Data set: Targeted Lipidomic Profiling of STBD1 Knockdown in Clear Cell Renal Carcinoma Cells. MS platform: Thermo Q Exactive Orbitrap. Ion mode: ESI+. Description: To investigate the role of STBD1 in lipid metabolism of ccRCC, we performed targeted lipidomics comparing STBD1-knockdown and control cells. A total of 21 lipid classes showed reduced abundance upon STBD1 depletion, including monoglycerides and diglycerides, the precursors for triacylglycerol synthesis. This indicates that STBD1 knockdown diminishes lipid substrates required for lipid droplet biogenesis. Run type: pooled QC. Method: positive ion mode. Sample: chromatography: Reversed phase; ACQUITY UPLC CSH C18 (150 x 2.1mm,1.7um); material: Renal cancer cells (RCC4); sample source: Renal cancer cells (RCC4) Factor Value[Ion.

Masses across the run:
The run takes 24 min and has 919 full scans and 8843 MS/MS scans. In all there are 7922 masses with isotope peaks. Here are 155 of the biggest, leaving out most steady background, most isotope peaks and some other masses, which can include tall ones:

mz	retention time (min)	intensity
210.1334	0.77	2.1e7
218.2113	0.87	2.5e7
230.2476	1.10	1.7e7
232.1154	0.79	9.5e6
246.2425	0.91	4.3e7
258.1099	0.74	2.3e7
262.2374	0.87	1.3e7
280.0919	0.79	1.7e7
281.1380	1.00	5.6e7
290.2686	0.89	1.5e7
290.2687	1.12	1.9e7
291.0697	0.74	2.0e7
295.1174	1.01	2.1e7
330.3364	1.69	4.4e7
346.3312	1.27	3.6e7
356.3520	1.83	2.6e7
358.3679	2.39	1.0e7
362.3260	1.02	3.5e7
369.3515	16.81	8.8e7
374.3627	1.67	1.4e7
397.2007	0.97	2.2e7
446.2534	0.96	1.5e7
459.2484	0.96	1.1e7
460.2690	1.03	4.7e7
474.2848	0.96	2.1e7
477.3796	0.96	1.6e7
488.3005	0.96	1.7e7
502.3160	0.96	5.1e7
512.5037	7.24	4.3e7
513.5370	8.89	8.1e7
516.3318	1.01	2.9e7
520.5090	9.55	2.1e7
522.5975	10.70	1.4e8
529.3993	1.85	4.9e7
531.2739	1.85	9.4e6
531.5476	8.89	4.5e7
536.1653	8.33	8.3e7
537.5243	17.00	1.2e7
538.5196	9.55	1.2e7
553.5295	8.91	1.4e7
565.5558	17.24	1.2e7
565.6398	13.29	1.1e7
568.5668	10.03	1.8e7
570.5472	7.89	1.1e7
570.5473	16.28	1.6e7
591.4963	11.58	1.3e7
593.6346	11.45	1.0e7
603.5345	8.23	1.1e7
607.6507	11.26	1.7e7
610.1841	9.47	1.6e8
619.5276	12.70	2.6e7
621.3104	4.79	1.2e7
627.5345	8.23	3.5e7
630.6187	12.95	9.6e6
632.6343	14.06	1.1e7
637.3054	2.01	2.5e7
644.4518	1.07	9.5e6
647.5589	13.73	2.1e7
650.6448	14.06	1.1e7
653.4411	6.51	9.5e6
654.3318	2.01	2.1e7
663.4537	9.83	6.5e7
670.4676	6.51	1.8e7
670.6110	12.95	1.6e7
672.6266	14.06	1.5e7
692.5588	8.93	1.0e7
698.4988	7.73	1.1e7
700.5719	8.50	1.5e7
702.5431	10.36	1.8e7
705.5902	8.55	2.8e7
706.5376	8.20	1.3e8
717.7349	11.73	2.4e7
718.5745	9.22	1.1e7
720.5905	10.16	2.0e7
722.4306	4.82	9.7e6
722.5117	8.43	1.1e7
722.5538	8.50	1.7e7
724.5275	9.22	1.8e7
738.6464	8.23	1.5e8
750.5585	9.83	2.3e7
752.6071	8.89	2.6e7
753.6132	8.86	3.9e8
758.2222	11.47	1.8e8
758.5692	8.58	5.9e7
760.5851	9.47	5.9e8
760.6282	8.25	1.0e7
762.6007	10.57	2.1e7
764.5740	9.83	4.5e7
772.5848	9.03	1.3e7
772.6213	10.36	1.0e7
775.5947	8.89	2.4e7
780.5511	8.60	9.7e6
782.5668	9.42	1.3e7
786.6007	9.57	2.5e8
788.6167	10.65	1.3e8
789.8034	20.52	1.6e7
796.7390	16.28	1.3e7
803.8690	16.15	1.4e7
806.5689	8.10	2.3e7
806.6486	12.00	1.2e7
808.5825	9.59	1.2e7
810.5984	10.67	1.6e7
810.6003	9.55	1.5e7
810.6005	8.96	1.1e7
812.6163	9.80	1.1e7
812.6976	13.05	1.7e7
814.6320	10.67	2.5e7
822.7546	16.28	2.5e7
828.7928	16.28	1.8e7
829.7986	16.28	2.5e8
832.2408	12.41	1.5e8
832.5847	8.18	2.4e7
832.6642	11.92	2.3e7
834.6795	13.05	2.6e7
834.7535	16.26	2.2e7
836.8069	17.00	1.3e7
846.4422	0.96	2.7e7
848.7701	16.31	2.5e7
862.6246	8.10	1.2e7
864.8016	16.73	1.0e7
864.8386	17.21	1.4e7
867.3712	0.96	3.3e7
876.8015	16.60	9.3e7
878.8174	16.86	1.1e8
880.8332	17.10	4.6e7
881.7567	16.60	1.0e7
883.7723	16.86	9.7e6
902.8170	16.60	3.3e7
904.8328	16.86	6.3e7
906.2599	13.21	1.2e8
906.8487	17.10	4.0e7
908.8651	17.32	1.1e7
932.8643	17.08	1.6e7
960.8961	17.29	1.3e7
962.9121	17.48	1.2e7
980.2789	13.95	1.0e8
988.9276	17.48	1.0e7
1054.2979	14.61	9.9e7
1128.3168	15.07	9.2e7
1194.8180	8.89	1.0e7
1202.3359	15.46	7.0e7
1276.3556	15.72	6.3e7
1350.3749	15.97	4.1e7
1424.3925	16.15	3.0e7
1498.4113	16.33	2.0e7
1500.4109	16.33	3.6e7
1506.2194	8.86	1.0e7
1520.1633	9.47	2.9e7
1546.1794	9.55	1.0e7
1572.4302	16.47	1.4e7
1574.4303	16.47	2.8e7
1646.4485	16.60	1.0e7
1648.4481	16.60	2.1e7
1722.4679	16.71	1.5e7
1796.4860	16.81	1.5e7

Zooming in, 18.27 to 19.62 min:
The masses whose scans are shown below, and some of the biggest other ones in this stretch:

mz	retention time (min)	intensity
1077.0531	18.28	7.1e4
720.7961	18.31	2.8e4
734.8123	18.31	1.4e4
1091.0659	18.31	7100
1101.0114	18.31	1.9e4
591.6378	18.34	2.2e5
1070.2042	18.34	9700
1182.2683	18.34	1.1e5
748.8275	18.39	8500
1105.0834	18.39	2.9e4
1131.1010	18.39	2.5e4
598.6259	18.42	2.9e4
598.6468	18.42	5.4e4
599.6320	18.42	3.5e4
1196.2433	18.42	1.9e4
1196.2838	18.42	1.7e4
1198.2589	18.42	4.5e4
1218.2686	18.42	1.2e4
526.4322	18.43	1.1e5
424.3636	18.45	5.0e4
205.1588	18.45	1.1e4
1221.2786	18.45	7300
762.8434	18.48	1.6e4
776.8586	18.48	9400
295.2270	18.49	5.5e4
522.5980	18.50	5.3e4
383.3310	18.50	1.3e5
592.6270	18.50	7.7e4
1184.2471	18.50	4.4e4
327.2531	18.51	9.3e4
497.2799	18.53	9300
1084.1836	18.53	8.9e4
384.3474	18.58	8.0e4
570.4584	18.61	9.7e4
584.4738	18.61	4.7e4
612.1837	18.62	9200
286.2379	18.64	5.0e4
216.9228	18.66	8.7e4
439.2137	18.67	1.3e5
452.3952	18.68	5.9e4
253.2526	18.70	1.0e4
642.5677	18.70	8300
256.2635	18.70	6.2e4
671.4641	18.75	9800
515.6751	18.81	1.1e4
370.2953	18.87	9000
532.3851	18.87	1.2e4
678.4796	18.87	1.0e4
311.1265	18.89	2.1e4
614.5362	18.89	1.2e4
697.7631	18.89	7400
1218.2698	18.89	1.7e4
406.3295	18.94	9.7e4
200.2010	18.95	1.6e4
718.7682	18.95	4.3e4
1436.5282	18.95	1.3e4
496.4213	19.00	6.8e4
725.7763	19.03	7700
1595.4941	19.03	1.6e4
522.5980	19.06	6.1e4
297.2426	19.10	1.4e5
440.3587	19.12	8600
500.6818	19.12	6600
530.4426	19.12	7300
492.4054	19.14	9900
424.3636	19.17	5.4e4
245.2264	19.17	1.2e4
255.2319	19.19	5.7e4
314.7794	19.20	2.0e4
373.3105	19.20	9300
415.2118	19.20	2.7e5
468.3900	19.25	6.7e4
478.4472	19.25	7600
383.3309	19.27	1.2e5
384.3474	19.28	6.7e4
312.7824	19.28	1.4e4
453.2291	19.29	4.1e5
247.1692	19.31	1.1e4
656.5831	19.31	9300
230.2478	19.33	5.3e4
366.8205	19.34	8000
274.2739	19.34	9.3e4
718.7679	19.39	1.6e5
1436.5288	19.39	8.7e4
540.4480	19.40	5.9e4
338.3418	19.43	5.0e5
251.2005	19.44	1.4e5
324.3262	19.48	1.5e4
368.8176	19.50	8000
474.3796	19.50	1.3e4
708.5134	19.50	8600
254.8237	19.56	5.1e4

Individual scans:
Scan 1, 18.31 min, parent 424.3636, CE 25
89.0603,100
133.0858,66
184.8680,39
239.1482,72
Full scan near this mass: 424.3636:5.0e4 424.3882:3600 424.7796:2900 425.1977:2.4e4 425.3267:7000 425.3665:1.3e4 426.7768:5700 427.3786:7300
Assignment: Tentatively Laureth-5, CCCCCCCCCCCCOCCOCCOCCOCCOCCO or a related isomer (C22H46O6, [M+NH4]+). Estimated probability 0.67.

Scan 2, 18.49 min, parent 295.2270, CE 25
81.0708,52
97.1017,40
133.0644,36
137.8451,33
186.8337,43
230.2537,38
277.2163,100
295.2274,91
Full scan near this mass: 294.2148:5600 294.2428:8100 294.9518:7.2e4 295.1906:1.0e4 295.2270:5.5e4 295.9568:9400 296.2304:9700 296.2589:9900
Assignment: The ion is C18H31O3+. The spectrum may be mixed.

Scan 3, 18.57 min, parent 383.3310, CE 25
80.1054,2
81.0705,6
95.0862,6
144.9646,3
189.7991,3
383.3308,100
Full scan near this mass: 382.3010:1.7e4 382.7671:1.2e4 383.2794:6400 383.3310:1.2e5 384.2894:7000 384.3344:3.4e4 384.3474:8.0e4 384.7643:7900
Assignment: The ion is C27H43O+. Estimated probability 0.93. Likely class: Steroids and steroid derivatives.
Peaks: 81.0705 C6H9+; 95.0862 C7H11+; 383.3308 C27H43O+ (precursor)
Structure candidates, most likely first: 3,5-cholestadien-7-one, CC(C)CCCC(C)C1CCC2C3C(=O)C=C4C=CCCC4(C)C3CCC12C as [M+H]+, p=0.42; CC(C)CCCC(C)C1CCC2C3C(C=O)=C4C=CCCC4(C)C3CCC12C as [M+H]+, p=0.09; CC(C)CCCC(C)C1CCC2C3CCC4=CC=CC(=O)C4(C)C3CCC12C as [M+H]+, p=0.05; cholestan-6-oxo-3,5-diol (LMST01010126), CC(C)CCCC(C)C1CCC2C3CC(=O)C4(O)CC(O)CCC4(C)C3CCC12C as [M+H-2H2O]+, p=0.03; not listed, p=0.41

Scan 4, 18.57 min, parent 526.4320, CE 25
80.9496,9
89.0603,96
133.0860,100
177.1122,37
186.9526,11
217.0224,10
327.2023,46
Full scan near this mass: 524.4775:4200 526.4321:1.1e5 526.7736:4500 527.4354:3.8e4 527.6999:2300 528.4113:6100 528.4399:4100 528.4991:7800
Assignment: C27H60NO8+; most likely C27H56O8 as [M+NH4]+. No structure assigned. Estimated probability 0.97. Likely class: Organooxygen compounds.
Peaks: 327.2023 C14H31O8+ (loss of C13H29N)
Structure candidates for C27H56O8 [M+NH4]+, most likely first: CCCCCCCCCCCCCOCCOCCOCCOCCOCCOCCOCCO, p=0.19; CCCCCCCCCCCC(C)OCCOCCOCCOCCOCCOCCOCCO (in silico), p=0.10; not listed, p=0.71

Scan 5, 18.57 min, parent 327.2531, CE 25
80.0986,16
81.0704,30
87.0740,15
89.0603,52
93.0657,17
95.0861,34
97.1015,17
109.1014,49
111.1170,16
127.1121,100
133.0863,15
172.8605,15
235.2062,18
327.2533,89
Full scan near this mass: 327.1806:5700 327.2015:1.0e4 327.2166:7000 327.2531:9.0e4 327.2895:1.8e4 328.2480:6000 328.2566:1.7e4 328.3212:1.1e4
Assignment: The ion is C19H35O4+. Estimated probability 1.00.
Peaks: 81.0704 C6H9+; 95.0861 C7H11+; 97.1015 C7H13+; 109.1014 C8H13+; 111.1170 C8H15+; 127.1121 C8H15O+; 235.2062 C16H27O+ (loss of C3H8O3); 327.2533 C19H35O4+ (precursor)

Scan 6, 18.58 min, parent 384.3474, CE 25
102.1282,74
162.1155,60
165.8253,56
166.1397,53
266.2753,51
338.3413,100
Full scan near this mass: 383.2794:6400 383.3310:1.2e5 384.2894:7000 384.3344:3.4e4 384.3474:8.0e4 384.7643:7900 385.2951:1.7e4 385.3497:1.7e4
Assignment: The ion is C23H46NO3+. This scan alone may not settle the call.

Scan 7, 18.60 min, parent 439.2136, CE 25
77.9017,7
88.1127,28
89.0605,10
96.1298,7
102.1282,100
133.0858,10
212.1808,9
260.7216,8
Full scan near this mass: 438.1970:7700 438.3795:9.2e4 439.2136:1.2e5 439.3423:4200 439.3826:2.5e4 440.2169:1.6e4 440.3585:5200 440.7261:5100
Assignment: Low-mass fragments fit 102.1282 C6H16N+, 89.0605 C4H9O2+, 88.1127 C5H14N+.

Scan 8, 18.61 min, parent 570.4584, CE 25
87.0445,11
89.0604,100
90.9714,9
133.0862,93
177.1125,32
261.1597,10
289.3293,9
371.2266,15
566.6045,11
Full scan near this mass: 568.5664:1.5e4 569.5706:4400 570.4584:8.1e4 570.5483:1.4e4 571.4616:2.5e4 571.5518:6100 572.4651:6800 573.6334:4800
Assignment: C29H64NO9+; most likely C29H60O9 as [M+NH4]+. No structure assigned. Estimated probability 0.94.
Peaks: 87.0445 C4H7O2+; 89.0604 C4H9O2+; 133.0862 C6H13O3+; 177.1125 C8H17O4+
Structure candidates for C29H60O9 [M+NH4]+, most likely first: CCCCCCCCCCCC(C)OCCOCCOCCOCCOCCOCCOCCOCCO, p=0.26; CCCCCCCCCCCCCOCCOCCOCCOCCOCCOCCOCCOCCO, p=0.14; CCCCCCCCCCC(CC)OCCOCCOCCOCCOCCOCCOCCOCCO (in silico), p=0.04; CCCCCCC(CCCCCC)OCCOCCOCCOCCOCCOCCOCCOCCO (in silico), p=0.03; not listed, p=0.53

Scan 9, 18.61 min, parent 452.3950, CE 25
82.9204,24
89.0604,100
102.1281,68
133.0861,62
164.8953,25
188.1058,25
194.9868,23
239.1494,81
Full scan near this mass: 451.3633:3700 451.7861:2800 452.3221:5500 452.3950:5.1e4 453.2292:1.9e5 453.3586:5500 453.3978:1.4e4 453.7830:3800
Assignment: Best ion formula, uncertain: C24H54NO6+. Estimated probability 0.85.
Peaks: 239.1494 C10H23O6+

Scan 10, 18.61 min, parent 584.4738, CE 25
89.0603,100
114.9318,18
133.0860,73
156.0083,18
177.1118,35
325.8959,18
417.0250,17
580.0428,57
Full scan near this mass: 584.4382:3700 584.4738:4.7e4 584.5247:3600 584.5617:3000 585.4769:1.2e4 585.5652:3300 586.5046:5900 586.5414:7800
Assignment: Best ion formula, uncertain: C30H66NO9+. This spectrum alone may not be enough to confirm it. Estimated probability 0.61.
Peaks: 89.0603 C4H9O2+; 133.0860 C6H13O3+
Structure candidates for C30H62O9 [M+NH4]+, most likely first: CCCCCCCCCCCCCCOCCOCCOCCOCCOCCOCCOCCOCCO, p=0.26; not listed, p=0.74

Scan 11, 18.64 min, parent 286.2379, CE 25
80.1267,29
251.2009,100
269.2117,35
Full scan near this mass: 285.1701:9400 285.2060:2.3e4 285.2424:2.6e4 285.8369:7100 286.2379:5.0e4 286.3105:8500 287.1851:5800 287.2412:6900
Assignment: The ion is C16H32NO3+. Estimated probability 1.00.
Peaks: 251.2009 C16H27O2+ (loss of H2O + NH3); 269.2117 C16H29O3+ (loss of NH3)
Structure candidates for C16H28O3 [M+NH4]+, most likely first: 3-oxo-2-pentyl-cyclopentanehexanoic acid, CCCCCC1C(=O)CCC1CCCCCC(=O)O, p=0.07; Pseudopyronine A, CCCCCCC1=C(O)CC(CCCCC)OC1=O, p=0.04; not listed, p=0.89

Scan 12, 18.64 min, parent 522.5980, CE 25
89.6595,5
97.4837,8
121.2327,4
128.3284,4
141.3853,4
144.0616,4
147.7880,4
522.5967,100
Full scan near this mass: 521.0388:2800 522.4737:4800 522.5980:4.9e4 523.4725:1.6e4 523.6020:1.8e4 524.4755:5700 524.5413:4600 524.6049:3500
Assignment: Best ion formula, uncertain: C36H76N+. This scan alone may not settle the call.

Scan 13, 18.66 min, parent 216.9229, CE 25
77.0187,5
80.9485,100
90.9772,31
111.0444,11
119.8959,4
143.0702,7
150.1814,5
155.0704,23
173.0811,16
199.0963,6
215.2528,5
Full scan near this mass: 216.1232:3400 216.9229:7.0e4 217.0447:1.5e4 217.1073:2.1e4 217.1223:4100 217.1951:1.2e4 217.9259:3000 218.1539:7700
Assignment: Reads as salt cluster ion (C2H2O4ClNa4+). Estimated probability 0.97.

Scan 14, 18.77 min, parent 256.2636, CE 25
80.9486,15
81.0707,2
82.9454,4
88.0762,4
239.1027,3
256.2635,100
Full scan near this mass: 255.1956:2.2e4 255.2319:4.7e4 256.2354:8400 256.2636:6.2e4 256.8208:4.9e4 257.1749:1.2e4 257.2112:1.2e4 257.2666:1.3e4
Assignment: Best ion formula, uncertain: C16H34NO+. Another ion of the same compound would help confirm this.

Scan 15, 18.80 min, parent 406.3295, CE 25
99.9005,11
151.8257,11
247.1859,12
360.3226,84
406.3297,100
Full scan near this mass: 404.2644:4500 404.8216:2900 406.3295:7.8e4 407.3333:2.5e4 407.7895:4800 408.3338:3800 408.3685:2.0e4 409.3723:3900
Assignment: Best ion formula, uncertain: C23H45NNaO3+. This scan alone may not settle the call.

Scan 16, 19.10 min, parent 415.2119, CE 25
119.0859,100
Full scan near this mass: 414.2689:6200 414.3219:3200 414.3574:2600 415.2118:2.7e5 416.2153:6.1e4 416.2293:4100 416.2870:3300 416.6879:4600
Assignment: Best ion formula, uncertain: C24H31O6+. Estimated probability 0.71.
Peaks: 119.0859 C9H11+
Structure candidates, most likely first: Schizandrin, COc1cc2c(c(OC)c1OC)-c1c(cc(OC)c(OC)c1OC)CC(C)(O)C(C)C2 as [M+H-H2O]+, p=0.47; Dimethyldibenzylidene sorbitol, Cc1ccc(C2OC3COC(c4ccc(C)c(C)c4)OC3C(C(O)CO)O2)cc1C as [M+H]+, p=0.04; not listed, p=0.49

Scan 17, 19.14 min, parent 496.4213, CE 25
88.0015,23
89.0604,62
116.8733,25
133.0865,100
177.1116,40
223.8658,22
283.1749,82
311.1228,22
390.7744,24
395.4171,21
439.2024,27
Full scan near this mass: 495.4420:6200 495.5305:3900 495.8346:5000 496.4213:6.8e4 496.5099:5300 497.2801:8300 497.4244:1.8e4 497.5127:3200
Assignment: Best ion formula, uncertain: C26H58NO7+. This scan alone may not settle the call.

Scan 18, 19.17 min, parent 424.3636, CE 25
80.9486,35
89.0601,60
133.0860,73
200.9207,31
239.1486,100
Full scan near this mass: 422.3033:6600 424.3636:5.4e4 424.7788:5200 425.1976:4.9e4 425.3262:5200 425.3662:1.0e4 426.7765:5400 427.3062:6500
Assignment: Best ion formula, uncertain: C22H50NO6+.

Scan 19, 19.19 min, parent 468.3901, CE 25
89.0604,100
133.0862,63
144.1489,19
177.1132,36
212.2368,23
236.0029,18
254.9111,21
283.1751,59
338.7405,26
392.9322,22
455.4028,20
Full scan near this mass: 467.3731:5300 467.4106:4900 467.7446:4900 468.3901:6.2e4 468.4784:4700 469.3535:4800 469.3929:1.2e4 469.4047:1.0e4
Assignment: Best ion formula, uncertain: C24H54NO7+. This scan alone may not settle the call.

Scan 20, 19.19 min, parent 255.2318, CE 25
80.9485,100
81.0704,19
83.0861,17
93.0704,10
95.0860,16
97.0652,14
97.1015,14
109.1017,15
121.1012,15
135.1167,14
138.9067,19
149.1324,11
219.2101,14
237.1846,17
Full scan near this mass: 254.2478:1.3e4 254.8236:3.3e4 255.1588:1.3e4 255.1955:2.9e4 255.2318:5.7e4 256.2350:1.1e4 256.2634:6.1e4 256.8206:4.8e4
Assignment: The ion is C16H31O2+. The spectrum may be mixed.

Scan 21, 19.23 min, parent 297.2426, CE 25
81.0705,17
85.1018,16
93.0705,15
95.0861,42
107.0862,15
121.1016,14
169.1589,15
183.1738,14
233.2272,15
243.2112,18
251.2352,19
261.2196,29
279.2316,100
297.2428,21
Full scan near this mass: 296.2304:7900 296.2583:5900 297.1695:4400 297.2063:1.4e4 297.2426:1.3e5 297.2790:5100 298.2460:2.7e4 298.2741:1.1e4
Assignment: The ion is C18H33O3+. Estimated probability 1.00.
Peaks: 81.0705 C6H9+; 85.1018 C6H13+; 93.0705 C7H9+; 95.0861 C7H11+; 107.0862 C8H11+ (loss of C10H22O3); 121.1016 C9H13+ (loss of C9H20O3); 169.1589 C11H21O+ (loss of C7H12O2); 233.2272 C17H29+ (loss of CH2O2 + H2O); 243.2112 C18H27+ (loss of 3 H2O); 297.2428 C18H33O3+ (precursor)

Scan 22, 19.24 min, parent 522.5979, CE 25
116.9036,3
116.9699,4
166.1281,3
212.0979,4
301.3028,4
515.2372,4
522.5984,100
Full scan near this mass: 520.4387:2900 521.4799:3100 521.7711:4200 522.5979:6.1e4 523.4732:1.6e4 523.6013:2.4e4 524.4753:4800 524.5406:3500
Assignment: Best ion formula, uncertain: C36H76N+.

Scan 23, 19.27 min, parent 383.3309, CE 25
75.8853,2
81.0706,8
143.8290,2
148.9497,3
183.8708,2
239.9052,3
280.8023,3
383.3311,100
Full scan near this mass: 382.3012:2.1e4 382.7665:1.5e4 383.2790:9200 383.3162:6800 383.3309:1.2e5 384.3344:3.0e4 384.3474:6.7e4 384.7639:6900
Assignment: Best ion formula, uncertain: C27H43O+.

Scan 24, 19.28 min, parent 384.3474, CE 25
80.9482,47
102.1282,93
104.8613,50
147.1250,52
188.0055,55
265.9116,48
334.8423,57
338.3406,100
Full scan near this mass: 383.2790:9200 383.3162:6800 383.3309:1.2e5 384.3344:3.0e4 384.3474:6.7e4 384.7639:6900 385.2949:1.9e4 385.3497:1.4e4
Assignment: The ion is C23H46NO3+. This scan alone may not settle the call.

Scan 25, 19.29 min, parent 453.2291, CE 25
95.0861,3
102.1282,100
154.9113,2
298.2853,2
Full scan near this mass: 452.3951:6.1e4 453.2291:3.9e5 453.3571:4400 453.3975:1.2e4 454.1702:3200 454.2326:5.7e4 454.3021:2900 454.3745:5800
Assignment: Low-mass fragments fit 102.1282 C6H16N+. Tentative formulas, best first: C28H29N4O2+, score 0.18.

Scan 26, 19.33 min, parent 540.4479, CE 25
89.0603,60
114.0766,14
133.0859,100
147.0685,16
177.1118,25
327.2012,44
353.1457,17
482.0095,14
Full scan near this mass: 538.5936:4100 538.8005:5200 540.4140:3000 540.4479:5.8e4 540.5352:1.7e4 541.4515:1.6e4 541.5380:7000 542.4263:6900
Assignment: Tentatively CCCCCCCCCCCCCCOCCOCCOCCOCCOCCOCCOCCO or a related isomer (C28H58O8, [M+NH4]+). Estimated probability 0.58.

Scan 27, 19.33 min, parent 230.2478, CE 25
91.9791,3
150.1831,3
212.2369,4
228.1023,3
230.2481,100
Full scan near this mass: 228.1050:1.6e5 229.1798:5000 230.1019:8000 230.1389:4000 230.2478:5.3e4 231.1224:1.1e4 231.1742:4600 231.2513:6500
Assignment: Best ion formula, uncertain: C14H32NO+.

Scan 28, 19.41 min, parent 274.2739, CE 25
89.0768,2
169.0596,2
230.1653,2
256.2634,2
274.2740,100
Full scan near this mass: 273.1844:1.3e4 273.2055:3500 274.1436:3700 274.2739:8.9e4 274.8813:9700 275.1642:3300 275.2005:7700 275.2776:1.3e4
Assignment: Best ion formula, uncertain: C16H36NO2+.

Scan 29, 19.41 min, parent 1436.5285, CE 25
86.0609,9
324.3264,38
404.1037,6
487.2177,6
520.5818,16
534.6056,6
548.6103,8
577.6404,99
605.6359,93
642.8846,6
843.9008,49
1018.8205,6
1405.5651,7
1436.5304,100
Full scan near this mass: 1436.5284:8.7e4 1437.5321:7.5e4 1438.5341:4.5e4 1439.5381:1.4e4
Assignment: Low-mass fragments fit 86.0609 C4H8NO+.

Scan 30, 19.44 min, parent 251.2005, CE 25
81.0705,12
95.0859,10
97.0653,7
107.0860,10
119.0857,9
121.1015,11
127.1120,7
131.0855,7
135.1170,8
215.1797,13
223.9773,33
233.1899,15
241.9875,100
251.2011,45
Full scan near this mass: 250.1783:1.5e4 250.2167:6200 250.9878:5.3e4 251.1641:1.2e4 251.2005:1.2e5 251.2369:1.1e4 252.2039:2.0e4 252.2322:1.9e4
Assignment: The ion is C16H27O2+.

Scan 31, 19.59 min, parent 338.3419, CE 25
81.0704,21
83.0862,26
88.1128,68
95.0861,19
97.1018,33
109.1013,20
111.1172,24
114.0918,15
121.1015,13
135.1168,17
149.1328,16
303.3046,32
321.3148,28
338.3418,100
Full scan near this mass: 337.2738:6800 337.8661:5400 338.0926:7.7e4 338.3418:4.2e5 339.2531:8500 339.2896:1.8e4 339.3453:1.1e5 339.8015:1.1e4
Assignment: C22H44NO+; most likely C22H43NO as [M+H]+. No structure assigned. Estimated probability 0.95. Likely class: Fatty Acyls.
Peaks: 81.0704 C6H9+; 83.0862 C6H11+; 88.1128 C5H14N+; 95.0861 C7H11+; 97.1018 C7H13+; 109.1013 C8H13+; 111.1172 C8H15+; 114.0918 C6H12NO+; 121.1015 C9H13+; 135.1168 C10H15+; 149.1328 C11H17+; 338.3418 C22H44NO+ (precursor)

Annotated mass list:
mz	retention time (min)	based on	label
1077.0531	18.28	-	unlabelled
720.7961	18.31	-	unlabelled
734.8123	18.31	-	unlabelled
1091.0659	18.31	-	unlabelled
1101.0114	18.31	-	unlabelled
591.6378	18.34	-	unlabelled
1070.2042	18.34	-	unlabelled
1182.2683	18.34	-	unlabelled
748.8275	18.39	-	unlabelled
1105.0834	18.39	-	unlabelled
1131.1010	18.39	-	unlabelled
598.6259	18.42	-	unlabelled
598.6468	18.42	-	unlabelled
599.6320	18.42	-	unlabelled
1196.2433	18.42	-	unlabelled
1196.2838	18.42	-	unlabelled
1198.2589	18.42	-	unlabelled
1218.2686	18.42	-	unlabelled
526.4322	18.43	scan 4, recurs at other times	probably C27H56O8 [M+NH4]+ (perhaps background, or a peak's tail)
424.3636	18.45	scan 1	tentatively Laureth-5 or an isomer, C22H46O6 [M+NH4]+, usually a lab contaminant
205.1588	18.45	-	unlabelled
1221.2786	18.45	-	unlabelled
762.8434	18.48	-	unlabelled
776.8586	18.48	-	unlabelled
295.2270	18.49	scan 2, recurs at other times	probably C18H31O3+ (the spectrum may be mixed) (perhaps background, or a peak's tail)
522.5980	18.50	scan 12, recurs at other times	tentatively C36H76N+ (perhaps background, or a peak's tail)
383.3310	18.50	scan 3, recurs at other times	C27H43O+ (perhaps background, or a peak's tail)
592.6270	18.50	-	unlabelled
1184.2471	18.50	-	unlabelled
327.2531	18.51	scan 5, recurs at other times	C19H35O4+ (perhaps background, or a peak's tail)
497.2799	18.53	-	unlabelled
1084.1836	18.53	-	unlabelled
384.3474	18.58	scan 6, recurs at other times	probably C23H46NO3+ (perhaps background, or a peak's tail)
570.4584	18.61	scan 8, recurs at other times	probably C29H60O9 [M+NH4]+ (perhaps background, or a peak's tail)
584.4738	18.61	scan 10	tentatively C30H66NO9+
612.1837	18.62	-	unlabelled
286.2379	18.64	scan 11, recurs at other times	C16H32NO3+ (perhaps background, or a peak's tail)
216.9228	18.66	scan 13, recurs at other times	probably a salt cluster ion (perhaps background, or a peak's tail)
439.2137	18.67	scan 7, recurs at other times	unlabelled (perhaps background, or a peak's tail)
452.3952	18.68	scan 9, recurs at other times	tentatively C24H54NO6+ (perhaps background, or a peak's tail)
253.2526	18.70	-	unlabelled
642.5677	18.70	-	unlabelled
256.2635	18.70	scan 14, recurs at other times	tentatively C16H34NO+ (perhaps background, or a peak's tail)
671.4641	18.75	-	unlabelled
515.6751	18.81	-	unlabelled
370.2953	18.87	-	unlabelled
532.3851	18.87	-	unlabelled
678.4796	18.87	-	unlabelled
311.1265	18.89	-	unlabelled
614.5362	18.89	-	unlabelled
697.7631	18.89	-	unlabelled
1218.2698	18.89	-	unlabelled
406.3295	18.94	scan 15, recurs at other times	tentatively C23H45NNaO3+ (perhaps background, or a peak's tail)
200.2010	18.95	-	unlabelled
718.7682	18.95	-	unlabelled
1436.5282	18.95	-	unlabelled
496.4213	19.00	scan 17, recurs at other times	tentatively C26H58NO7+ (perhaps background, or a peak's tail)
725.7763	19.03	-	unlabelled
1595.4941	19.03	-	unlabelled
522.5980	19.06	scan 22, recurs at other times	tentatively C36H76N+ (perhaps background, or a peak's tail)
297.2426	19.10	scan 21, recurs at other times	C18H33O3+ (perhaps background, or a peak's tail)
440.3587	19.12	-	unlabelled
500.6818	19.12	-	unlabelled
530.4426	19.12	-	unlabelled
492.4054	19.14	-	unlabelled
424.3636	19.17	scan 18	tentatively C22H50NO6+
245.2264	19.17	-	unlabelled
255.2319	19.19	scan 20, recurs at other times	probably C16H31O2+ (the spectrum may be mixed) (perhaps background, or a peak's tail)
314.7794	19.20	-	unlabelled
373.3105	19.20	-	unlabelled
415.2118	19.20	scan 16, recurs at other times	tentatively C24H31O6+ (perhaps background, or a peak's tail)
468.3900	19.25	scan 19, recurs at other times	tentatively C24H54NO7+ (perhaps background, or a peak's tail)
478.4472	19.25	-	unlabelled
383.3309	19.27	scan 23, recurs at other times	tentatively C27H43O+ (perhaps background, or a peak's tail)
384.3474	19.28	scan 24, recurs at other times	probably C23H46NO3+ (perhaps background, or a peak's tail)
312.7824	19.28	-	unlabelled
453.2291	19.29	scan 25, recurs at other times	unlabelled (perhaps background, or a peak's tail)
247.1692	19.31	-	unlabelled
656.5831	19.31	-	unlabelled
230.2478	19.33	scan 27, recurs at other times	tentatively C14H32NO+ (perhaps background, or a peak's tail)
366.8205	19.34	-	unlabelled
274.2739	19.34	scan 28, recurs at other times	tentatively C16H36NO2+ (perhaps background, or a peak's tail)
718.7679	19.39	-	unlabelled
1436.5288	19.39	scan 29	unlabelled
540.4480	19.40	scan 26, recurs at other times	tentatively CCCCCCCCCCCCCCOCCOCCOCCOCCOCCOCCOCCO or an isomer, C28H58O8 [M+NH4]+, usually a lab contaminant (perhaps background, or a peak's tail)
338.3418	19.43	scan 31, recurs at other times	probably C22H43NO [M+H]+ (perhaps background, or a peak's tail)
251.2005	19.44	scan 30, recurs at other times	probably C16H27O2+ (perhaps background, or a peak's tail)
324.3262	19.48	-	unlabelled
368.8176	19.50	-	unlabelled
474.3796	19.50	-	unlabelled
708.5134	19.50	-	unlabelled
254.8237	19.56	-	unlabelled